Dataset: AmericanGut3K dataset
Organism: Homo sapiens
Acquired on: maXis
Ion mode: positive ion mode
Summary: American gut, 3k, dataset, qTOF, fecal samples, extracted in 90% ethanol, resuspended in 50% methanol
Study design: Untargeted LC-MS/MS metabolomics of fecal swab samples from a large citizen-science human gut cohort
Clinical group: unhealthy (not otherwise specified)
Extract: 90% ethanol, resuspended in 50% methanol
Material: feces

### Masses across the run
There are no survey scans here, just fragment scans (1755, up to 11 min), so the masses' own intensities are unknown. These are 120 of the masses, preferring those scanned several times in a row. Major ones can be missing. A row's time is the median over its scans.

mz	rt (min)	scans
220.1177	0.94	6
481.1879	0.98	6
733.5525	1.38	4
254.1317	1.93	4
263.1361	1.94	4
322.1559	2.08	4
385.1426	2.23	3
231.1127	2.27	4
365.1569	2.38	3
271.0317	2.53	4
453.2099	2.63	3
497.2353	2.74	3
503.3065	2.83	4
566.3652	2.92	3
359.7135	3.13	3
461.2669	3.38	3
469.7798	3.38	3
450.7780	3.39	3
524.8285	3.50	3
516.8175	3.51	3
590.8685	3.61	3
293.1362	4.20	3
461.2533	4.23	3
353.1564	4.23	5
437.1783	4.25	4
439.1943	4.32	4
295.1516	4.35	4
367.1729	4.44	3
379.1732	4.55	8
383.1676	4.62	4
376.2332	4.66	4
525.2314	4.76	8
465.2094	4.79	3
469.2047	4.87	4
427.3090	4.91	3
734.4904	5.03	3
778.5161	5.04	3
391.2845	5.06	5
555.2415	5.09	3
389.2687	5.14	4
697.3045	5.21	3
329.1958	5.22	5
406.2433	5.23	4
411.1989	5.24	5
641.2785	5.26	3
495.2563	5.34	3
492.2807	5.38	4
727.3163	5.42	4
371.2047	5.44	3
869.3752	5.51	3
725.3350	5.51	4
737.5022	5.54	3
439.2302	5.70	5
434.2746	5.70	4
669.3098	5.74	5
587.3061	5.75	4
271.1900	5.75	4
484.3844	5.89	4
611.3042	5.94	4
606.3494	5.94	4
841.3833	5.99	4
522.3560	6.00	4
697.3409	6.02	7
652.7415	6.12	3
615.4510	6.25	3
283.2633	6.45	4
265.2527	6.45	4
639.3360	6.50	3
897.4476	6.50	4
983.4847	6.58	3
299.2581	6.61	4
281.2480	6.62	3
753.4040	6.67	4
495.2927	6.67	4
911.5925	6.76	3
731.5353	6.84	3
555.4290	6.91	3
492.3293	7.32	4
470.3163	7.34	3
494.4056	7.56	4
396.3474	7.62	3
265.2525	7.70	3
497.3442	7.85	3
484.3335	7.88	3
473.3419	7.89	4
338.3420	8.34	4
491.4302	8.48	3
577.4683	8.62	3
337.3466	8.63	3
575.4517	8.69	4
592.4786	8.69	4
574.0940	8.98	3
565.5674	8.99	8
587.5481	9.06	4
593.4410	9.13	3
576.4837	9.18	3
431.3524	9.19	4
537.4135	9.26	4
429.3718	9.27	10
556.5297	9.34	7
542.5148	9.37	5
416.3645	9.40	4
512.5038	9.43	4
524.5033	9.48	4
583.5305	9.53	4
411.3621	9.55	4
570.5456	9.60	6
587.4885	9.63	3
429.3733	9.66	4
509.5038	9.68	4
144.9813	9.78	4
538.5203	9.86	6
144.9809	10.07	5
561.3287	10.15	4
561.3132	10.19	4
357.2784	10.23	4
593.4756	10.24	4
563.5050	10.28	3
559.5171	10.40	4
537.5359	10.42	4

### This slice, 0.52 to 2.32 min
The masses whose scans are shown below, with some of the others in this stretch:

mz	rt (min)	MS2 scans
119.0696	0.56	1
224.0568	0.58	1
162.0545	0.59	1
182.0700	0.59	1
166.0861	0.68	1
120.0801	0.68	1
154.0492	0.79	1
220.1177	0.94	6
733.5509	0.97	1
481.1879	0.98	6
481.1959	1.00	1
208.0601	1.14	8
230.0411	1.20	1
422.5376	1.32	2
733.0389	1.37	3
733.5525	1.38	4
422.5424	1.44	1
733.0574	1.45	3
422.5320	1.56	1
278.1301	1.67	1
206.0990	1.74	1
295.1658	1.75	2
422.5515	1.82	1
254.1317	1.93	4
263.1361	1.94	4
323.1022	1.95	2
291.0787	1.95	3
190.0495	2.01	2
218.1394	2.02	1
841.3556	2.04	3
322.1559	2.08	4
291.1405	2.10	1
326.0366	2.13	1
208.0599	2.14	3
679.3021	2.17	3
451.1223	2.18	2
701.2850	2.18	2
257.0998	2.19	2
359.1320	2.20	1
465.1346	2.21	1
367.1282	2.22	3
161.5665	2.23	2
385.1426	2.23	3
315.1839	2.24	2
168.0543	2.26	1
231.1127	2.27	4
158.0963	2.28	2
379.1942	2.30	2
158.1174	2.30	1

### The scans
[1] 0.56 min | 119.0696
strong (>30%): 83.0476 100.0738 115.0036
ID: Best ion formula, uncertain: C5H11O3+. This scan alone may not settle the call.

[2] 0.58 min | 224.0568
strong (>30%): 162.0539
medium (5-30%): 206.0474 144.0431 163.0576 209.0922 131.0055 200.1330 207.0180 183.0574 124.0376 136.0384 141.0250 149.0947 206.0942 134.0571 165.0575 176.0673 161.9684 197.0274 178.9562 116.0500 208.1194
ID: Ion C10H10NO5+, likely [M+H]+ of C10H9NO5; structure open. This scan alone may not settle the call. Estimated probability 0.88.
Peak assignments:
  m/z 162.0539 C9H8NO2+ (loss of CH2O3)
  m/z 144.0431 C9H6NO+ (loss of CH4O4)
  m/z 136.0384 C7H6NO2+ (loss of C3H4O3)
  m/z 116.0500 C8H6N+ (loss of C2H4O5)
Ranked candidates for C10H9NO5 [M+H]+:
  2,3-dihydro-3,5-dihydroxy-2-oxo-3-indoleacetic acid, O=C(O)CC1(O)C(=O)Nc2ccc(O)cc21 0.29
  3-(2-carboxyethanimidoyl)-2-hydroxybenzoic acid, N=C(CC(=O)O)c1cccc(C(=O)O)c1O 0.03
  something else 0.68

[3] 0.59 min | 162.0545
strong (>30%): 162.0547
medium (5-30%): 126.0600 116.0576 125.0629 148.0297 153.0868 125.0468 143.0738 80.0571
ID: Best ion formula, uncertain: C9H8NO2+. This scan alone may not settle the call.

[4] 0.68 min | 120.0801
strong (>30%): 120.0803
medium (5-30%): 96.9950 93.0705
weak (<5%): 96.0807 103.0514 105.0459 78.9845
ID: Ion formula C8H10N+; adduct and structure open. This scan alone may not settle the call.

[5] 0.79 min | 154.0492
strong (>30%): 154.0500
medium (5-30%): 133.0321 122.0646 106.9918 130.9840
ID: Best ion formula, uncertain: C7H8NO3+.

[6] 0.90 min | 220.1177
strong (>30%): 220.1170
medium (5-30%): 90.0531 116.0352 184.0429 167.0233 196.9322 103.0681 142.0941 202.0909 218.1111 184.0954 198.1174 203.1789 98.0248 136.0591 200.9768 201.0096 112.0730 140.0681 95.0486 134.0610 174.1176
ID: Ion formula C9H18NO5+; adduct and structure open.

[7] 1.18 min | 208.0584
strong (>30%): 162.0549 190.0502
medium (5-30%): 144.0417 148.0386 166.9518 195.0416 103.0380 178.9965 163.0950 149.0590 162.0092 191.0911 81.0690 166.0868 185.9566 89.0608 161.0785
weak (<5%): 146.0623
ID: Ion formula C10H10NO4+; adduct and structure open. Estimated probability 0.91.
Peak assignments:
  m/z 190.0502 C10H8NO3+ (loss of H2O)
  m/z 162.0549 C9H8NO2+ (loss of CH2O2)
  m/z 149.0590 C9H9O2+ (loss of CHNO2)
  m/z 148.0386 C8H6NO2+ (loss of C2H4O2)
  m/z 103.0380 C4H7O3+ (loss of C6H3NO)

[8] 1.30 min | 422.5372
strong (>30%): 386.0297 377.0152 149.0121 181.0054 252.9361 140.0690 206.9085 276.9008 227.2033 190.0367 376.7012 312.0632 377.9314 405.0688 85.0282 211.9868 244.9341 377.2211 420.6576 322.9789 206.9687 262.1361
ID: Fragments with one fitting formula: 85.0282 C4H5O2+.

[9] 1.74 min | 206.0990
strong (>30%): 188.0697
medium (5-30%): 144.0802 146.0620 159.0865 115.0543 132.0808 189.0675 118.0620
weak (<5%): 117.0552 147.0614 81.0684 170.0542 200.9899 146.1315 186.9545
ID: [M+H]+ of C11H12N2O2; best candidate, uncertain: Tryptophan, NC(Cc1c[nH]c2ccccc12)C(=O)O. What was isolated is the M+1 isotope of that ion. Estimated probability 0.66.

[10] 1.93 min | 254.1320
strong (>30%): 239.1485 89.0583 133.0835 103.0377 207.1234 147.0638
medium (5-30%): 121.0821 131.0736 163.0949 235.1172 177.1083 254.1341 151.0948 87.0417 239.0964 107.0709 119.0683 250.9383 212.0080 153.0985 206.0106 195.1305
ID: Probably not a sample metabolite as such: magnesium adduct ion, MgC8H21N3O3Na+. Estimated probability 0.52.

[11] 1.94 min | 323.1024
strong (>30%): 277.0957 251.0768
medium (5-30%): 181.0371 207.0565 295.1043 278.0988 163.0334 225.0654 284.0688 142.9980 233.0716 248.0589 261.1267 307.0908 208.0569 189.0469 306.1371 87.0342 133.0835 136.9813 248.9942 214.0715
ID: Best ion formula, uncertain: C18H15N2O4+. Estimated probability 0.61.
Peak assignments:
  m/z 277.0957 C17H13N2O2+ (loss of CH2O2)
  m/z 225.0654 C13H9N2O2+ (loss of C5H6O2)
  m/z 181.0371 C8H7NO4+•

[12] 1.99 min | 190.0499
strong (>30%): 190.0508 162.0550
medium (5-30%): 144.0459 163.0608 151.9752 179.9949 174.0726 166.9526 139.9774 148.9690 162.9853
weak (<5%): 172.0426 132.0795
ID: Tentative formulas, best first: C10H8NO3+ 0.60. Top candidate: [M+H]+ of C10H7NO3. Mass differences fit CO to 162.0550.

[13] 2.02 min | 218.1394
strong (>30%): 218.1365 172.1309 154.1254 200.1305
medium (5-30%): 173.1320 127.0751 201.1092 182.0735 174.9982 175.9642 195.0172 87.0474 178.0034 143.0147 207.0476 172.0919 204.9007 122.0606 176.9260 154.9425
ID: Ion formula C10H20NO4+; adduct and structure open.

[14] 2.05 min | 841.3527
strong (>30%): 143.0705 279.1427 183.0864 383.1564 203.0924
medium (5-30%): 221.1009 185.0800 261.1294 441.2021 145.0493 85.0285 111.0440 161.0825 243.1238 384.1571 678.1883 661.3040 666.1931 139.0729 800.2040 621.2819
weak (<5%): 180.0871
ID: Ion C33H61O24+, likely [M+H]+ of C33H60O24; structure open. This scan alone may not settle the call. Estimated probability 0.72.
Peak assignments:
  m/z 661.3040 C31H49O15+
  m/z 441.2021 C29H29O4+
  m/z 279.1427 C12H23O7+
  m/z 221.1009 C9H17O6+
  m/z 185.0800 C9H13O4+
  m/z 183.0864 C6H15O6+
  m/z 145.0493 C6H9O4+
  m/z 143.0705 C7H11O3+
  m/z 111.0440 C6H7O2+
  m/z 85.0285 C4H5O2+

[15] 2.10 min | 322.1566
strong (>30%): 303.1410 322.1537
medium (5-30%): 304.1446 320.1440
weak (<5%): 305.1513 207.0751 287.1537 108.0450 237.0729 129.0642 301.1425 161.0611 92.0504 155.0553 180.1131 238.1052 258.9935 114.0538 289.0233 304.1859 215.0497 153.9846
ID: Best ion formula, uncertain: C19H20N3O2+. This scan alone may not settle the call.

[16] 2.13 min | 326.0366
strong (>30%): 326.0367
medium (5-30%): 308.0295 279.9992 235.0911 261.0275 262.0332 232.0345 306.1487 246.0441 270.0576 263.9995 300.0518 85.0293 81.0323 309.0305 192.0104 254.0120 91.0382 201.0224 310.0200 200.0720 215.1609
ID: Best ion formula, uncertain: C11H12N5O3S2+. This scan alone may not settle the call.

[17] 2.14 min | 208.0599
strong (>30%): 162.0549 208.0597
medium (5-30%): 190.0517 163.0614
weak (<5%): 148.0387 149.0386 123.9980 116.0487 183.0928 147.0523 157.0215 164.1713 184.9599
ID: Ion C10H10NO4+, likely [M+H]+ of C10H9NO4; structure open. Estimated probability 0.97.
Peak assignments:
  m/z 208.0597 precursor
  m/z 162.0549 C9H8NO2+ (loss of CH2O2)
Ranked candidates for C10H9NO4 [M+H]+:
  2-(6-hydroxy-2-oxo-1,3-dihydroindol-3-yl)acetic acid, O=C(O)CC1C(=O)Nc2cc(O)ccc21 0.08
  2-(7-hydroxy-2-oxo-1,3-dihydroindol-3-yl)acetic acid, O=C(O)CC1C(=O)Nc2c(O)cccc21 0.07
  2-(5-hydroxy-2-oxo-1,3-dihydroindol-3-yl)acetic acid, O=C(O)CC1C(=O)Nc2ccc(O)cc21 (in silico) 0.05
  something else 0.80

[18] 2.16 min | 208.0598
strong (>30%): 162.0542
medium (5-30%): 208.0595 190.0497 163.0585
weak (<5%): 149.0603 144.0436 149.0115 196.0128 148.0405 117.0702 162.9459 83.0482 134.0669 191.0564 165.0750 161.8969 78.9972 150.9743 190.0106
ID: Ion C10H10NO4+, likely [M+H]+ of C10H9NO4; structure open. This scan alone may not settle the call. Estimated probability 0.82.
Peak assignments:
  m/z 208.0595 precursor
  m/z 190.0497 C10H8NO3+ (loss of H2O)
  m/z 162.0542 C9H8NO2+ (loss of CH2O2)
  m/z 144.0436 C9H6NO+ (loss of CH2O2 + H2O)

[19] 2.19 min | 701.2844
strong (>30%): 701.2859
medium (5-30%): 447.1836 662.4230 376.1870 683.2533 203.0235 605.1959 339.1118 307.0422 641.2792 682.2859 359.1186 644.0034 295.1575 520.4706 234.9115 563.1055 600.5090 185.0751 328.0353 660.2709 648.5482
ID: Best ion formula, uncertain: C27H50NaO19+. This ion alone may not settle the call.

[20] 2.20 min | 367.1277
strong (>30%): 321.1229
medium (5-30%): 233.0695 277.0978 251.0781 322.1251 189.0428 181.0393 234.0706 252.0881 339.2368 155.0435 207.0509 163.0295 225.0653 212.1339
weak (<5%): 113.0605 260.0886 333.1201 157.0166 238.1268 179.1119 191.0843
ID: Ion C20H19N2O5+, likely [M+H]+ of C20H18N2O5; structure open. This scan alone may not settle the call. Estimated probability 0.74.
Peak assignments:
  m/z 321.1229 C19H17N2O3+ (loss of CH2O2)
  m/z 251.0781 C12H13NO5+•
  m/z 233.0695 C15H9N2O+ (loss of C5H10O4)
  m/z 225.0653 C13H9N2O2+ (loss of C7H10O3)
  m/z 191.0843 C15H11+ (loss of C5H8N2O5)
  m/z 155.0435 C6H7N2O3+

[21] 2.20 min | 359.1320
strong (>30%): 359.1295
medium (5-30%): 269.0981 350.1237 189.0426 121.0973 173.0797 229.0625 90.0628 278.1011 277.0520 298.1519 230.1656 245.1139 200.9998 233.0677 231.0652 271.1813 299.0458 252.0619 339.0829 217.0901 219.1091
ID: [M+Na]+ of C15H20N4O5; a weak lead is NCC(=O)NC(Cc1ccccc1)C(=O)NCC(=O)NCC(=O)O or something close to it. This ion alone may not settle the call. Estimated probability 0.52.
Peak assignments:
  m/z 359.1295 precursor
  m/z 278.1011 C14H16NO5+ (loss of CH4N3Na)
  m/z 277.0520 C9H10N4NaO5+ (loss of C6H10)
  m/z 269.0981 C12H14N4NaO2+ (loss of C3H6O3)
  m/z 245.1139 C13H18NaO3+ (loss of C2H2N4O2)
  m/z 217.0901 C5H14N4NaO4+ (loss of C10H6O)

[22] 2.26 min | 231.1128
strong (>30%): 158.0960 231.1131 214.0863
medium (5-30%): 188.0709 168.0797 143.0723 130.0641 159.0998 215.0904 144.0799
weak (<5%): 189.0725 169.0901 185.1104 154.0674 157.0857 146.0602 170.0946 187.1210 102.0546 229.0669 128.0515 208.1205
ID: Tetrahydroharman-3-carboxylic acid, C13H14N2O2, [M+H]+, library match (level 2). SMILES CC1NC(C(=O)O)Cc2c1[nH]c1ccccc21. Class: Harmala alkaloids.
Peak assignments:
  m/z 231.1131 precursor
  m/z 214.0863 C13H12NO2+ (loss of NH3)
  m/z 188.0709 C11H10NO2+ (loss of C2H5N)
  m/z 170.0946 C12H12N+ (loss of CH3NO2)
  m/z 168.0797 C12H10N+ (loss of CH5NO2)
  m/z 158.0960 C11H12N+ (loss of C2H3NO2)
  m/z 146.0602 C9H8NO+ (loss of C4H7NO)
  m/z 144.0799 C10H10N+ (loss of C3H5NO2)
  m/z 130.0641 C9H8N+ indolylmethyl (quinolinium)
  m/z 102.0546 C4H8NO2+ (loss of C9H7N)

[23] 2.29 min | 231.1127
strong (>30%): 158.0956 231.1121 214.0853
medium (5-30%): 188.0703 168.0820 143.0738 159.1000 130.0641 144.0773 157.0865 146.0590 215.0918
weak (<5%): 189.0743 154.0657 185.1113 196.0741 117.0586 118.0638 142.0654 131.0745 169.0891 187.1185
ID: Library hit: Tetrahydroharman-3-carboxylic acid; C13H14N2O2; [M+H]+; CC1NC(C(=O)O)Cc2c1[nH]c1ccccc21. Compound class: Alkaloids and derivatives / Harmala alkaloids.
Peak assignments:
  m/z 231.1121 precursor
  m/z 214.0853 C13H12NO2+ (loss of NH3)
  m/z 196.0741 C13H10NO+ (loss of H2O + NH3)
  m/z 188.0703 C11H10NO2+ (loss of C2H5N)
  m/z 158.0956 C11H12N+ (loss of C2H3NO2)
  m/z 146.0590 C9H8NO+ (loss of C4H7NO)
  m/z 130.0641 C9H8N+ indolylmethyl (quinolinium)

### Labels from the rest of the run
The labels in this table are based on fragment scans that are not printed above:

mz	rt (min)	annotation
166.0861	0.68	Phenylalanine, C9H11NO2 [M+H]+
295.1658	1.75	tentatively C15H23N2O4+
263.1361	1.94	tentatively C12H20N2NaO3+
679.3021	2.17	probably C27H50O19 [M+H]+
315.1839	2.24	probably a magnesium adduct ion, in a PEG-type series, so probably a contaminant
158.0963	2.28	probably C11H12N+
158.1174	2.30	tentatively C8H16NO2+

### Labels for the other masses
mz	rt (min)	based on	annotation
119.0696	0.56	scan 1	tentatively C5H11O3+
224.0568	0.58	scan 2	probably C10H9NO5 [M+H]+
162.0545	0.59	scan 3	tentatively C9H8NO2+
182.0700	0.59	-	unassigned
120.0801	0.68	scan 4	probably C8H10N+
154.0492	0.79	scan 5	tentatively C7H8NO3+
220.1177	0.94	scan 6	probably C9H18NO5+
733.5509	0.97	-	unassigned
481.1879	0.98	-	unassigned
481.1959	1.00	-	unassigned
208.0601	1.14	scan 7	C10H10NO4+
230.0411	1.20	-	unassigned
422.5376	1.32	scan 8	unassigned
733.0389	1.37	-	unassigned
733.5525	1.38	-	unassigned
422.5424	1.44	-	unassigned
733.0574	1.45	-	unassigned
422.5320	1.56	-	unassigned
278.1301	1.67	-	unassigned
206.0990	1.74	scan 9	perhaps an isotope peak of C11H13N2O2+
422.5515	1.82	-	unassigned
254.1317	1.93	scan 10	probably a magnesium adduct ion
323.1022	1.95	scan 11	tentatively C18H15N2O4+
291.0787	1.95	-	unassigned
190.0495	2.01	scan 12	unassigned
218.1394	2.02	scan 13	probably C10H20NO4+
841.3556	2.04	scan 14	probably C33H60O24 [M+H]+
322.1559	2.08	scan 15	tentatively C19H20N3O2+
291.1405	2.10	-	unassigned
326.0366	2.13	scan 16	tentatively C11H12N5O3S2+
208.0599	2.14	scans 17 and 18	probably C10H9NO4 [M+H]+
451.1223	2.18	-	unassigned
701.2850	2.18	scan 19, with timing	probably [M+Na]+ of the molecule that gives 679.3021 (C27H50O19)
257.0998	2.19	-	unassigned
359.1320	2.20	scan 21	tentatively NCC(=O)NC(Cc1ccccc1)C(=O)NCC(=O)NCC(=O)O or an isomer, C15H20N4O5 [M+Na]+
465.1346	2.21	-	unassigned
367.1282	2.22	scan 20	probably C20H18N2O5 [M+H]+
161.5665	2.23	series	likely a PEG-type polymer or detergent, in a series with steps of C2H4O
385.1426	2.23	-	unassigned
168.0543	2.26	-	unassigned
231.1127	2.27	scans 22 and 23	putatively Tetrahydroharman-3-carboxylic acid, C13H14N2O2 [M+H]+
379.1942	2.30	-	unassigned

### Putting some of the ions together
- At 2.17 min, 2 masses probably come from one molecule, C27H50O19: 679.3021 [M+H]+ and 701.2850 [M+Na]+.